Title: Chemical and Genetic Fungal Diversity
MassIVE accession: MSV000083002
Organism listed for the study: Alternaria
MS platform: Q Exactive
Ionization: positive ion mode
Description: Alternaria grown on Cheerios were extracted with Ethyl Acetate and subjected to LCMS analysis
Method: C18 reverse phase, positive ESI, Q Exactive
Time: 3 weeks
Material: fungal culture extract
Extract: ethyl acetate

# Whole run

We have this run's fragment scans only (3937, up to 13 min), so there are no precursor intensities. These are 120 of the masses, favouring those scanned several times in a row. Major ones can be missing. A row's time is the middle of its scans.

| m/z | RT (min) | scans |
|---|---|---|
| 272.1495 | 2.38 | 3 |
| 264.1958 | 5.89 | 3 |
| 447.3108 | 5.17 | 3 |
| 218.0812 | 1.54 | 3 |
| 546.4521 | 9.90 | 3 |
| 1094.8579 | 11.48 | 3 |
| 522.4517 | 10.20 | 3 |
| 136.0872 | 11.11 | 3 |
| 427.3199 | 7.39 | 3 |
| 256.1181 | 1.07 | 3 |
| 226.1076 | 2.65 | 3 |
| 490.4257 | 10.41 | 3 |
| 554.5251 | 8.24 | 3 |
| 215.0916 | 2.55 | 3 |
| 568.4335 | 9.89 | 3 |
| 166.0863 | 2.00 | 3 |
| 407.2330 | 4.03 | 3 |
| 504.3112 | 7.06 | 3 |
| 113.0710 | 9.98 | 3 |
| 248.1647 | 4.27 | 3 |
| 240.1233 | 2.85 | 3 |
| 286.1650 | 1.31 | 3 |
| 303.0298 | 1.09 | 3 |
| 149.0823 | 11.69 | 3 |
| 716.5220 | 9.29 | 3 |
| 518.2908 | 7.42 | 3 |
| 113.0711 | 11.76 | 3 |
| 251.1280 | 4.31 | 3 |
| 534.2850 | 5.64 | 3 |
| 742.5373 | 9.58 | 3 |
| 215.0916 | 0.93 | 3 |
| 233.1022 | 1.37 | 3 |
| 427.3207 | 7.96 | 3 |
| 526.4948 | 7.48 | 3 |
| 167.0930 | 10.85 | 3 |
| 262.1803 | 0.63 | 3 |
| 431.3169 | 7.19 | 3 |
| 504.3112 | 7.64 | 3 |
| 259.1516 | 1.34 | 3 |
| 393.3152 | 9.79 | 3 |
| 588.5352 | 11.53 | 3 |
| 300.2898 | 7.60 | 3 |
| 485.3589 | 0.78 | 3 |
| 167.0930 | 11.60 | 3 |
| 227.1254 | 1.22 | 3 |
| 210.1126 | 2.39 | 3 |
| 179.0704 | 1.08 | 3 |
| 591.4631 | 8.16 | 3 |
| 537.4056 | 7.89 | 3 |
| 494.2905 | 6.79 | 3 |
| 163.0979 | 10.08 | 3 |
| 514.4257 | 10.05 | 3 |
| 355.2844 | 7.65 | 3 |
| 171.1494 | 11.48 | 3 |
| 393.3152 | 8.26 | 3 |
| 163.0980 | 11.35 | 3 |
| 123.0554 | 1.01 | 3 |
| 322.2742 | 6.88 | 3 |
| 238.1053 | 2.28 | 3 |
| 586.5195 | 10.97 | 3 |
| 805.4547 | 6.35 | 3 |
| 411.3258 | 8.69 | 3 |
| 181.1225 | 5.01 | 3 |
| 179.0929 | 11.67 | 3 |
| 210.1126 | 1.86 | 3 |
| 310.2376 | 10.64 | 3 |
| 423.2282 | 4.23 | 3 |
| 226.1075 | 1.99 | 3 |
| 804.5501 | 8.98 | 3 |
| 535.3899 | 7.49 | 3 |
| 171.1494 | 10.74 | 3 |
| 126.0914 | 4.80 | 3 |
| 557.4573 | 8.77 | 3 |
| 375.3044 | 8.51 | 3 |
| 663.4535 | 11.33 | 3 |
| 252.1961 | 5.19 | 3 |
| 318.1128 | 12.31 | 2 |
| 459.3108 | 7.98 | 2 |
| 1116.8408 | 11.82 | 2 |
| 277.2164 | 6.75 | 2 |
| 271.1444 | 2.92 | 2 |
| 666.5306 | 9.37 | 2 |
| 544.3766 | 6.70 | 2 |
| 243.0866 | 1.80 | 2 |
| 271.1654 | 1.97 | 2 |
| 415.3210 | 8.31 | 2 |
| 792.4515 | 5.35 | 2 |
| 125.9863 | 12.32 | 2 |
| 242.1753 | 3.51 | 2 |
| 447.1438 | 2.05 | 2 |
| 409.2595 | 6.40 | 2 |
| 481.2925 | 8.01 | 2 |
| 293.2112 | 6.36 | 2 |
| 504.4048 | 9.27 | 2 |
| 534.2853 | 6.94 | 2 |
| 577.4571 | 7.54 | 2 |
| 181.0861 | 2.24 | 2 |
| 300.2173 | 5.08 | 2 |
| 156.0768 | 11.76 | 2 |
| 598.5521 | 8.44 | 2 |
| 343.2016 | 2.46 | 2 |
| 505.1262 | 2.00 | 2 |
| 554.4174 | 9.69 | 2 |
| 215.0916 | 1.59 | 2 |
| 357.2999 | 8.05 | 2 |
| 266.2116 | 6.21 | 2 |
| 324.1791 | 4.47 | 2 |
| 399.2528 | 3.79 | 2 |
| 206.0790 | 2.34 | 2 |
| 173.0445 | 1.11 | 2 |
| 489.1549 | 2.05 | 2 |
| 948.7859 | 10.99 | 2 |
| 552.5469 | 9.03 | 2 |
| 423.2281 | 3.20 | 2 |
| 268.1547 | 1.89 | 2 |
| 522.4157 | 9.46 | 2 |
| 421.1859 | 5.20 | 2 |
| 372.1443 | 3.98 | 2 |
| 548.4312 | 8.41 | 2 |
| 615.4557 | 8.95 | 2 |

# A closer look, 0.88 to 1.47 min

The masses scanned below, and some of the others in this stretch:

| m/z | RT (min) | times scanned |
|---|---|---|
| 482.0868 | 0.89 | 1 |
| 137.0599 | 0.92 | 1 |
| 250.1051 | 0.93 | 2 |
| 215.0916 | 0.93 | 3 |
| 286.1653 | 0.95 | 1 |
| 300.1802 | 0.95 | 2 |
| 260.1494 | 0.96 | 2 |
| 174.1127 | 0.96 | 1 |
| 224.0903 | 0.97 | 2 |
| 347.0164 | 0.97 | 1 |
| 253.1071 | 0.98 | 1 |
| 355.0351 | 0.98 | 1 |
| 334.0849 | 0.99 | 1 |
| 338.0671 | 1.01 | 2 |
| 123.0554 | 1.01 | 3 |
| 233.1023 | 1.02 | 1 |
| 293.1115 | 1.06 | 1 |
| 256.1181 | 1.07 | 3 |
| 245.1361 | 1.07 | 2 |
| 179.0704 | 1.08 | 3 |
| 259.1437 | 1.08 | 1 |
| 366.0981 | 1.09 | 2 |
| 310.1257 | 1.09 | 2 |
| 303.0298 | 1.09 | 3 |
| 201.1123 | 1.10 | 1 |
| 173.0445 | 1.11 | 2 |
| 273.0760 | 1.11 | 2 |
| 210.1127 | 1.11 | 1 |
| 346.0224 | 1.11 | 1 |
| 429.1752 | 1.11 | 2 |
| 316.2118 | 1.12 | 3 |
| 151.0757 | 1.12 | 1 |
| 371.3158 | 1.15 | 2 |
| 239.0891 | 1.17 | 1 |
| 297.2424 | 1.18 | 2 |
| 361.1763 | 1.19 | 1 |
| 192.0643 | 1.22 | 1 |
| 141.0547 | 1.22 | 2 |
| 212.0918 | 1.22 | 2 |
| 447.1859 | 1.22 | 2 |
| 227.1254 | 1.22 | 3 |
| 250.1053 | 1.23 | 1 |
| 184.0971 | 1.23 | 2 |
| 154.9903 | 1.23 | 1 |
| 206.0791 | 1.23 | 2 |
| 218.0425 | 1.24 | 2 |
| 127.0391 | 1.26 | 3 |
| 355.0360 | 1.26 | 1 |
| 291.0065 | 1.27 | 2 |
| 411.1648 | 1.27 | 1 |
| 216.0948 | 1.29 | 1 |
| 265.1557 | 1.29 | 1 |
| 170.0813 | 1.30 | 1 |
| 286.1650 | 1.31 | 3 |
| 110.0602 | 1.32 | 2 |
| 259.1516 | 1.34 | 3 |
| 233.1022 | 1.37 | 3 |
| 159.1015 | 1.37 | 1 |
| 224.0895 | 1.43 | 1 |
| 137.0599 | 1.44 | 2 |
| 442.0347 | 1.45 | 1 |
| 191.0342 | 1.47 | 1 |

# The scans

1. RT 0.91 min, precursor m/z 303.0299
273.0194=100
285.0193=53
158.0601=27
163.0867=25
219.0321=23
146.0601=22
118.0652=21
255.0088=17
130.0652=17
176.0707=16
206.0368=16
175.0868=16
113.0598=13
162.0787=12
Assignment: Ion C12H13Cl2N2O3+, likely [M+H]+ of C12H12Cl2N2O3; structure open.
Peak formulas, by exact mass:
113.0598 C6H9O2+ (C6H4Cl2N2O lost)
118.0652 C8H8N+ (C4H5Cl2NO3 lost)
130.0652 C9H8N+ (C3H5Cl2NO3 lost)
146.0601 C9H8NO+ (C3H5Cl2NO2 lost)
158.0601 C10H8NO+ (C2H5Cl2NO2 lost)
162.0787 C9H10N2O+•
163.0867 C9H11N2O+ (C3H2Cl2O2 lost)
175.0868 C10H11N2O+ (C2H2Cl2O2 lost)
176.0707 C10H10NO2+ (C2H3Cl2NO lost)
206.0368 C11H9ClNO+ (CH4ClNO2 lost)
219.0321 C11H8ClN2O+
255.0088 C11H9Cl2N2O+ (CH4O2 lost)
273.0194 C11H11Cl2N2O2+ (CH2O lost)
285.0193 C12H11Cl2N2O2+ (H2O lost)

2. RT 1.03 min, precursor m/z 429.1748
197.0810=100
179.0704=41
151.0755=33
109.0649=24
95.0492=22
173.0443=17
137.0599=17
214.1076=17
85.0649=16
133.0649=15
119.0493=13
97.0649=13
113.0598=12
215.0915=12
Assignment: Ion formula C20H29O10+; adduct and structure open.
Peak formulas, by exact mass:
85.0649 C5H9O+
95.0492 C6H7O+
97.0649 C6H9O+
109.0649 C7H9O+
113.0598 C6H9O2+
119.0493 C8H7O+
133.0649 C9H9O+
137.0599 C8H9O2+
151.0755 C9H11O2+
173.0443 C7H9O5+
179.0704 C10H11O3+
197.0810 C10H13O4+
215.0915 C10H15O5+

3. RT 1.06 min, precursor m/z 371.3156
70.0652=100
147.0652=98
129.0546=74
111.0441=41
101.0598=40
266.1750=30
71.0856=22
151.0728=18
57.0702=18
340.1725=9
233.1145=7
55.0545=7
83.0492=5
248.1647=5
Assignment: By mass alone: 147.0652 C6H11O4+, 129.0546 C6H9O3+, 111.0441 C6H7O2+, 101.0598 C5H9O2+, 83.0492 C5H7O+, 71.0856 C5H11+, 70.0652 C4H8N+, 57.0702 C4H9+, 55.0545 C4H7+. Often a marker: 70.0652 (proline immonium); isomers are possible.

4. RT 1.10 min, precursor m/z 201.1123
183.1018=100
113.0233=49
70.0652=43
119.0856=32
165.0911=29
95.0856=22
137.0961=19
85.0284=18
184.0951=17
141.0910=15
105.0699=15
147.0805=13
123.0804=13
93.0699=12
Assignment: Neutral losses: H2O to 183.1018, 2 H2O to 165.0911, C2H4O2 to 141.0910, CH2O2 + H2O to 137.0961. By mass alone: 141.0910 C8H13O2+, 137.0961 C9H13O+, 123.0804 C8H11O+, 113.0233 C5H5O3+, 95.0856 C7H11+, 93.0699 C7H9+, 85.0284 C4H5O2+, 70.0652 C4H8N+. Often a marker: 70.0652 (proline immonium); isomers are possible.

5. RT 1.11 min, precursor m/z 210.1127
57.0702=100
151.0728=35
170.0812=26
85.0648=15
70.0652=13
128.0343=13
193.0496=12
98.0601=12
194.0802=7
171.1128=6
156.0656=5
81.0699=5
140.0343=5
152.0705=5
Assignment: Best ion formula, uncertain: C11H16NO3+.
Peak formulas, by exact mass:
57.0702 C4H9+ (C7H7NO3 lost)
70.0652 C4H8N+ (C7H8O3 lost)
81.0699 C6H9+ (C5H7NO3 lost)
85.0648 C5H9O+ (C6H7NO2 lost)
98.0601 C5H8NO+ (C6H8O2 lost)
128.0343 C5H6NO3+ (C6H10 lost)
140.0343 C6H6NO3+ (C5H10 lost)
152.0705 C8H10NO2+ (C3H6O lost)
156.0656 C7H10NO3+ (C4H6 lost)
170.0812 C8H12NO3+ (C3H4 lost)

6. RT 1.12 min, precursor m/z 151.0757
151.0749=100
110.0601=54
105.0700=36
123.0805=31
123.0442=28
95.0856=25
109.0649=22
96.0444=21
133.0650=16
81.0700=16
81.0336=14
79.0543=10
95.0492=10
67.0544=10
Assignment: Ion formula C9H11O2+; adduct and structure open.
Peak formulas, by exact mass:
67.0544 C5H7+ (C4H4O2 lost)
79.0543 C6H7+ (C3H4O2 lost)
81.0336 C5H5O+ (C4H6O lost)
81.0700 C6H9+ (C3H2O2 lost)
95.0492 C6H7O+ (C3H4O lost)
95.0856 C7H11+ (C2O2 lost)
105.0700 C8H9+ (CH2O2 lost)
109.0649 C7H9O+ (C2H2O lost)
123.0442 C7H7O2+ (C2H4 lost)
123.0805 C8H11O+ (CO lost)
133.0650 C9H9O+ (H2O lost)
151.0749 C9H11O2+ (precursor)

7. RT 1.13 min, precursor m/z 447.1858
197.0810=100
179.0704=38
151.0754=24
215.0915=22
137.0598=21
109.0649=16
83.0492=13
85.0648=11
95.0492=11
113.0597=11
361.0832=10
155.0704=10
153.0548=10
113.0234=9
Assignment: Best ion formula, uncertain: C20H31O11+.
Peak formulas, by exact mass:
83.0492 C5H7O+
85.0648 C5H9O+
95.0492 C6H7O+
109.0649 C7H9O+
113.0234 C5H5O3+
113.0597 C6H9O2+
137.0598 C8H9O2+
151.0754 C9H11O2+
153.0548 C8H9O3+
155.0704 C8H11O3+
179.0704 C10H11O3+
197.0810 C10H13O4+
215.0915 C10H15O5+

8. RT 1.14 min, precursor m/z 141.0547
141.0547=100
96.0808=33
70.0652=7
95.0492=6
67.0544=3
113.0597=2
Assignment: Neutral losses: CH2O2 to 95.0492. By mass alone: 113.0597 C6H9O2+, 95.0492 C6H7O+, 67.0544 C5H7+.

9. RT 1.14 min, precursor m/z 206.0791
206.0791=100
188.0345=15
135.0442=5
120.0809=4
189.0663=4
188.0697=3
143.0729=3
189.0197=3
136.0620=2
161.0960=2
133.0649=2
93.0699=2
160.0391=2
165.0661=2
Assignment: Ion formula C9H13NNaO3+; adduct and structure open. Another ion of the same compound would help confirm this.

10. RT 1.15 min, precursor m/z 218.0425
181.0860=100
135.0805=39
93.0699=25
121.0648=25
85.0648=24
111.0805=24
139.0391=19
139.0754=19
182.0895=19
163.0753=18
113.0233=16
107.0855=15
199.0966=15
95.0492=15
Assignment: Best ion formula, uncertain: C9H9NNaO4+. This scan alone may not settle the call. Some main peaks are unassigned, so the spectrum may be mixed.

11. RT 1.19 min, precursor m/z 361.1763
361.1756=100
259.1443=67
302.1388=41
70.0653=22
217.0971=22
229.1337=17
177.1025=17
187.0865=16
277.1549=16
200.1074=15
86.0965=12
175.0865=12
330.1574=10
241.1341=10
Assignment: Best ion formula, uncertain: C19H25N2O5+.
Peak formulas, by exact mass:
70.0653 C4H8N+
86.0965 C5H12N+
175.0865 C10H11N2O+ (C9H14O4 lost)
177.1025 C10H13N2O+ (C9H12O4 lost)
187.0865 C11H11N2O+ (C8H14O4 lost)
200.1074 C13H14NO+ (C6H11NO4 lost)
217.0971 C12H13N2O2+ (C7H12O3 lost)
229.1337 C14H17N2O+ (C5H8O4 lost)
241.1341 C15H17N2O+ (C4H8O4 lost)
259.1443 C15H19N2O2+ (C4H6O3 lost)
277.1549 C15H21N2O3+ (C4H4O2 lost)
302.1388 C17H20NO4+ (C2H5NO lost)
330.1574 C18H22N2O4+•
361.1756 C19H25N2O5+ (precursor)

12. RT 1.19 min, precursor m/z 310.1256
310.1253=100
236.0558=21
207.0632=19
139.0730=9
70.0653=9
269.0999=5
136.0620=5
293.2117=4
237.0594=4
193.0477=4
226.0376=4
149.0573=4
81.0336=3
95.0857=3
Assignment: By mass alone: 136.0620 C5H6N5+, 95.0857 C7H11+, 81.0336 C5H5O+, 70.0653 C4H8N+. Often a marker: 136.0620 (protonated adenine), 70.0653 (proline immonium); isomers are possible.

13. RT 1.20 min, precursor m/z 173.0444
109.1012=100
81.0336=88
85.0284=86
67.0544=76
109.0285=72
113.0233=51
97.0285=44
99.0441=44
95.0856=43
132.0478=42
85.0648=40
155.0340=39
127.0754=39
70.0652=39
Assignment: Neutral losses: H2O to 155.0340, C2H4O2 to 113.0233, CH2O2 + H2O to 109.0285, C2H2O3 to 99.0441. By mass alone: 155.0340 C7H7O4+, 113.0233 C5H5O3+, 109.0285 C6H5O2+, 99.0441 C5H7O2+, 97.0285 C5H5O2+, 85.0648 C5H9O+, 85.0284 C4H5O2+, 81.0336 C5H5O+, 67.0544 C5H7+.

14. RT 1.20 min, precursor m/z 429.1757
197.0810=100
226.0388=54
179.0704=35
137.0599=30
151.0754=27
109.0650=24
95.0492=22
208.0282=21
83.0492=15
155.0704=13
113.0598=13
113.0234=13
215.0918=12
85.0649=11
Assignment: Ion formula C20H29O10+; adduct and structure open.
Peak formulas, by exact mass:
83.0492 C5H7O+
85.0649 C5H9O+
95.0492 C6H7O+
109.0650 C7H9O+
113.0234 C5H5O3+
113.0598 C6H9O2+
137.0599 C8H9O2+
151.0754 C9H11O2+
155.0704 C8H11O3+
179.0704 C10H11O3+
197.0810 C10H13O4+
215.0918 C10H15O5+

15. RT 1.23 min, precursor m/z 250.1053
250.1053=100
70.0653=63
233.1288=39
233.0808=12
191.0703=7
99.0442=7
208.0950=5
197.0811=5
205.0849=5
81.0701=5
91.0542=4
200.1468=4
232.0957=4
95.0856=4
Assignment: By mass alone: 99.0442 C5H7O2+, 95.0856 C7H11+, 91.0542 C7H7+, 81.0701 C6H9+, 70.0653 C4H8N+. Often a marker: 70.0653 (proline immonium); isomers are possible.

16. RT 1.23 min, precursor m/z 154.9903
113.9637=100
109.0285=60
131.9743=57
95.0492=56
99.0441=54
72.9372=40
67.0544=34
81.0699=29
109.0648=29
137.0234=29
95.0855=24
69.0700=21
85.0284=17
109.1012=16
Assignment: Likely iron adduct ion: FeC4H7N2O+. This scan alone may not settle the call.

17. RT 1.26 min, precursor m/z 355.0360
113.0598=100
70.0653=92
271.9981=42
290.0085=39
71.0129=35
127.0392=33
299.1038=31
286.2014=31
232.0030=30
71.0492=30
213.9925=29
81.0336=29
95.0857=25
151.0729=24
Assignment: By mass alone: 127.0392 C6H7O3+, 113.0598 C6H9O2+, 95.0857 C7H11+, 81.0336 C5H5O+, 71.0492 C4H7O+, 71.0129 C3H3O2+, 70.0653 C4H8N+. Often a marker: 70.0653 (proline immonium); isomers are possible.

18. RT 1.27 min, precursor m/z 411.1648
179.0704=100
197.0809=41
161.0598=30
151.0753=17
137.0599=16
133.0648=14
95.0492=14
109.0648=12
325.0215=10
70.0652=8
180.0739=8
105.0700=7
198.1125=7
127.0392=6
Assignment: Ion formula C20H27O9+; adduct and structure open.
Peak formulas, by exact mass:
95.0492 C6H7O+
105.0700 C8H9+
109.0648 C7H9O+
127.0392 C6H7O3+
133.0648 C9H9O+
137.0599 C8H9O2+
151.0753 C9H11O2+
161.0598 C10H9O2+
179.0704 C10H11O3+
197.0809 C10H13O4+

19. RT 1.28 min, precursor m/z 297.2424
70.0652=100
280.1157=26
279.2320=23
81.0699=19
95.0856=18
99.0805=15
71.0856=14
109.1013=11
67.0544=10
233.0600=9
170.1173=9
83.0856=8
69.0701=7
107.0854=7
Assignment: Neutral losses: H2O to 279.2320. By mass alone: 109.1013 C8H13+, 107.0854 C8H11+, 99.0805 C6H11O+, 95.0856 C7H11+, 83.0856 C6H11+, 81.0699 C6H9+, 71.0856 C5H11+, 70.0652 C4H8N+, 69.0701 C5H9+, 67.0544 C5H7+. Often a marker: 70.0652 (proline immonium); isomers are possible.

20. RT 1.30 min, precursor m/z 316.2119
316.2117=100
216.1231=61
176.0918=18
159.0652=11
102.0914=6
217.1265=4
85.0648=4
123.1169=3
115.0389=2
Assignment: [M+H]+ of C16H29NO5; best candidate, uncertain: COC(=O)CCC(=O)OCCN1C(C)(C)CC(O)CC1(C)C.
Peak formulas, by exact mass:
85.0648 C5H9O+
102.0914 C5H12NO+
115.0389 C5H7O3+
123.1169 C9H15+ (C7H15NO5 lost)
159.0652 C7H11O4+ (C9H19NO lost)
176.0918 C7H14NO4+ (C9H16O lost)
216.1231 C10H18NO4+ (C6H12O lost)
316.2117 C16H30NO5+ (precursor)
Structure candidates for C16H29NO5 [M+H]+, most likely first:
COC(=O)CCC(=O)OCCN1C(C)(C)CC(O)CC1(C)C, p=0.66
C=C(CC(=O)OC)OOCCN1C(C)(C)CC(O)CC1(C)C, p=0.06
COC(=O)CCC(=O)OCCN1C(C)(C)CCC(O)C1(C)C, p=0.03
none of these, p=0.25

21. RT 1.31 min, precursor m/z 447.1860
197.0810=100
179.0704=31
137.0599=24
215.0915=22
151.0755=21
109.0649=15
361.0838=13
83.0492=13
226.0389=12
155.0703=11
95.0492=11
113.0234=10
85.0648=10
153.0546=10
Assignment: Best ion formula, uncertain: C20H31O11+.
Peak formulas, by exact mass:
83.0492 C5H7O+
85.0648 C5H9O+
95.0492 C6H7O+
109.0649 C7H9O+
113.0234 C5H5O3+
137.0599 C8H9O2+
151.0755 C9H11O2+
153.0546 C8H9O3+
155.0703 C8H11O3+
179.0704 C10H11O3+
197.0810 C10H13O4+
215.0915 C10H15O5+

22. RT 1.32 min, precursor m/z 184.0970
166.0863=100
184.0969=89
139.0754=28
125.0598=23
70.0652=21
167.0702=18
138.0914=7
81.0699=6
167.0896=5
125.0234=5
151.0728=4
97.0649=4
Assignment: Ion C9H14NO3+, likely [M+H]+ of C9H13NO3; structure open.
Peak formulas, by exact mass:
70.0652 C4H8N+ (C5H6O3 lost)
81.0699 C6H9+ (C3H5NO3 lost)
97.0649 C6H9O+ (C3H5NO2 lost)
125.0234 C6H5O3+ (C3H9N lost)
125.0598 C7H9O2+ (C2H5NO lost)
138.0914 C8H12NO+ (CH2O2 lost)
139.0754 C8H11O2+ (CH3NO lost)
166.0863 C9H12NO2+ (H2O lost)
167.0702 C9H11O3+ (NH3 lost)
184.0969 C9H14NO3+ (precursor)
Structure candidates for C9H13NO3 [M+H]+, most likely first:
3-Aipta, CC(=O)C1=C(O)C(C(C)C)NC1=O, p=0.16
none of these, p=0.84

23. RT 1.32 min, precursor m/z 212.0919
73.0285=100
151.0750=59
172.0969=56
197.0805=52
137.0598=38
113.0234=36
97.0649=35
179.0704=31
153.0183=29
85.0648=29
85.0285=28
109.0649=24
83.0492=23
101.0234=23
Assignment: Ion formula C10H14NO4+; adduct and structure open.
Peak formulas, by exact mass:
73.0285 C3H5O2+ (C7H9NO2 lost)
83.0492 C5H7O+ (C5H7NO3 lost)
85.0285 C4H5O2+ (C6H9NO2 lost)
85.0648 C5H9O+ (C5H5NO3 lost)
97.0649 C6H9O+ (C4H5NO3 lost)
101.0234 C4H5O3+ (C6H9NO lost)
109.0649 C7H9O+ (C3H5NO3 lost)
113.0234 C5H5O3+ (C5H9NO lost)
137.0598 C8H9O2+ (C2H5NO2 lost)
151.0750 C9H11O2+ (CH3NO2 lost)
153.0183 C7H5O4+ (C3H9N lost)

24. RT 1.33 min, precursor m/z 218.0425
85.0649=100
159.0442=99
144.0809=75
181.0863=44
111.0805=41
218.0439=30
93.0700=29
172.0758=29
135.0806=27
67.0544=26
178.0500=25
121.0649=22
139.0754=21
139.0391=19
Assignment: Best ion formula, uncertain: C9H9NNaO4+. This scan alone may not settle the call.

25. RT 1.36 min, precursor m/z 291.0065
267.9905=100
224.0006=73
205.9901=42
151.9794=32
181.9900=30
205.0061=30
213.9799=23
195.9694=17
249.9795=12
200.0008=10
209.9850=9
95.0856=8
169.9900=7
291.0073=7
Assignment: Likely iron adduct ion: FeC11H11N2O4+.

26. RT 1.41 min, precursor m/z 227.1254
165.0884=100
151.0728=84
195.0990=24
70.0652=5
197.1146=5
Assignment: Neutral losses: CH4O to 195.0990. By mass alone: 70.0652 C4H8N+. Candidate ion formulas, none certain: C10H20NaO4+, score 0.10.

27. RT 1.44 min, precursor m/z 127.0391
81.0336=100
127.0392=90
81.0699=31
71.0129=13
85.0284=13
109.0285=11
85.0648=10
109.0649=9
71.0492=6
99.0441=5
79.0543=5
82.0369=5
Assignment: Ion formula C6H7O3+; adduct and structure open.
Peak formulas, by exact mass:
71.0129 C3H3O2+ (C3H4O lost)
71.0492 C4H7O+ (C2O2 lost)
81.0336 C5H5O+ (CH2O2 lost)
85.0284 C4H5O2+ (C2H2O lost)
99.0441 C5H7O2+ (CO lost)
109.0285 C6H5O2+ (H2O lost)
127.0392 C6H7O3+ (precursor)

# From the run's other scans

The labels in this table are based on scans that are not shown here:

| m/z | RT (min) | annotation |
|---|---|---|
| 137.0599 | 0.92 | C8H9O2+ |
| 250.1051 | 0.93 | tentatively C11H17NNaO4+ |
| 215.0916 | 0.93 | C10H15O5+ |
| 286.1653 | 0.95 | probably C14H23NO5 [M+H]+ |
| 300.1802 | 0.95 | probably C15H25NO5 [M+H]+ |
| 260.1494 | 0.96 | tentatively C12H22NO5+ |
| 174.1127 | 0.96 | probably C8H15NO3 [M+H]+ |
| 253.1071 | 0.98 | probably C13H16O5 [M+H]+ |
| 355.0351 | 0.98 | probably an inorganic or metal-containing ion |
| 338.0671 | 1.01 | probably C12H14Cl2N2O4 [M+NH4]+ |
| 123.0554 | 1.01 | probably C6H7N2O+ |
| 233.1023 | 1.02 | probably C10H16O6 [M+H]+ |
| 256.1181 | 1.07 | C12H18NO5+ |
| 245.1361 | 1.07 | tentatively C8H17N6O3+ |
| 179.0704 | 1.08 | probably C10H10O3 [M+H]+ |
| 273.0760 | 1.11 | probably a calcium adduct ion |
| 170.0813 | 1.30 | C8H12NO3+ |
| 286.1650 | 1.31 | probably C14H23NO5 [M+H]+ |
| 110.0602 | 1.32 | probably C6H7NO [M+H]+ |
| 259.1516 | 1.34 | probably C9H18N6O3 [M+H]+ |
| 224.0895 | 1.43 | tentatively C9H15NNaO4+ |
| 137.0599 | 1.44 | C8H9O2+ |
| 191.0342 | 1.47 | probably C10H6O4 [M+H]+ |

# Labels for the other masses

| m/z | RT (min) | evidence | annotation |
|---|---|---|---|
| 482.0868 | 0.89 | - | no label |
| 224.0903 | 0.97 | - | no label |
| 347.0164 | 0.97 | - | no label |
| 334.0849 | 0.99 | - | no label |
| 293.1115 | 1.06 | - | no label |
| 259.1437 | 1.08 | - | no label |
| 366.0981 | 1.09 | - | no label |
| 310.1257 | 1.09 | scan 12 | no label |
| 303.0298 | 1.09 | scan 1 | probably C12H12Cl2N2O3 [M+H]+ |
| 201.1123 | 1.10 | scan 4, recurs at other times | no label (perhaps background, or a peak's tail) |
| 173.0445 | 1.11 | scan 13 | no label |
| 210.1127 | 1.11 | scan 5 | tentatively C11H16NO3+ |
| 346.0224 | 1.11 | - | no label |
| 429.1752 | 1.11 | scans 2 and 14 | C20H29O10+ |
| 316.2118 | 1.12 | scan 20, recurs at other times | tentatively COC(=O)CCC(=O)OCCN1C(C)(C)CC(O)CC1(C)C, C16H29NO5 [M+H]+, usually a lab contaminant (perhaps background, or a peak's tail) |
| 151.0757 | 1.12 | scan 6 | C9H11O2+ |
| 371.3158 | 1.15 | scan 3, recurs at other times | no label (perhaps background, or a peak's tail) |
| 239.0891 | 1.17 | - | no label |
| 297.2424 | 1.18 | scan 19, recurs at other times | no label (perhaps background, or a peak's tail) |
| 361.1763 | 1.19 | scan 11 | tentatively C19H25N2O5+ |
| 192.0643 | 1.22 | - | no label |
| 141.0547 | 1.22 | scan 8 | no label |
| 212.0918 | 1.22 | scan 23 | C10H14NO4+ |
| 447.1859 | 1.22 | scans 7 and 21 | tentatively C20H31O11+ |
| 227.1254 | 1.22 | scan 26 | no label |
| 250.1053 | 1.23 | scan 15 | no label |
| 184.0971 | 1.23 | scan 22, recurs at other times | probably C9H13NO3 [M+H]+ (perhaps background, or a peak's tail) |
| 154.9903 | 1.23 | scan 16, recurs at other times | probably an iron adduct ion (perhaps background, or a peak's tail) |
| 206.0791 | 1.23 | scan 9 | probably C9H13NNaO3+ |
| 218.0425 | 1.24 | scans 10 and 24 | tentatively C9H9NNaO4+ (the spectrum may be mixed) |
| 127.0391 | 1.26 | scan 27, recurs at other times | C6H7O3+ (perhaps background, or a peak's tail) |
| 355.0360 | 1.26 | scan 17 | no label |
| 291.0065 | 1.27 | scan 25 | probably an iron adduct ion |
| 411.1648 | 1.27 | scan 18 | C20H27O9+ |
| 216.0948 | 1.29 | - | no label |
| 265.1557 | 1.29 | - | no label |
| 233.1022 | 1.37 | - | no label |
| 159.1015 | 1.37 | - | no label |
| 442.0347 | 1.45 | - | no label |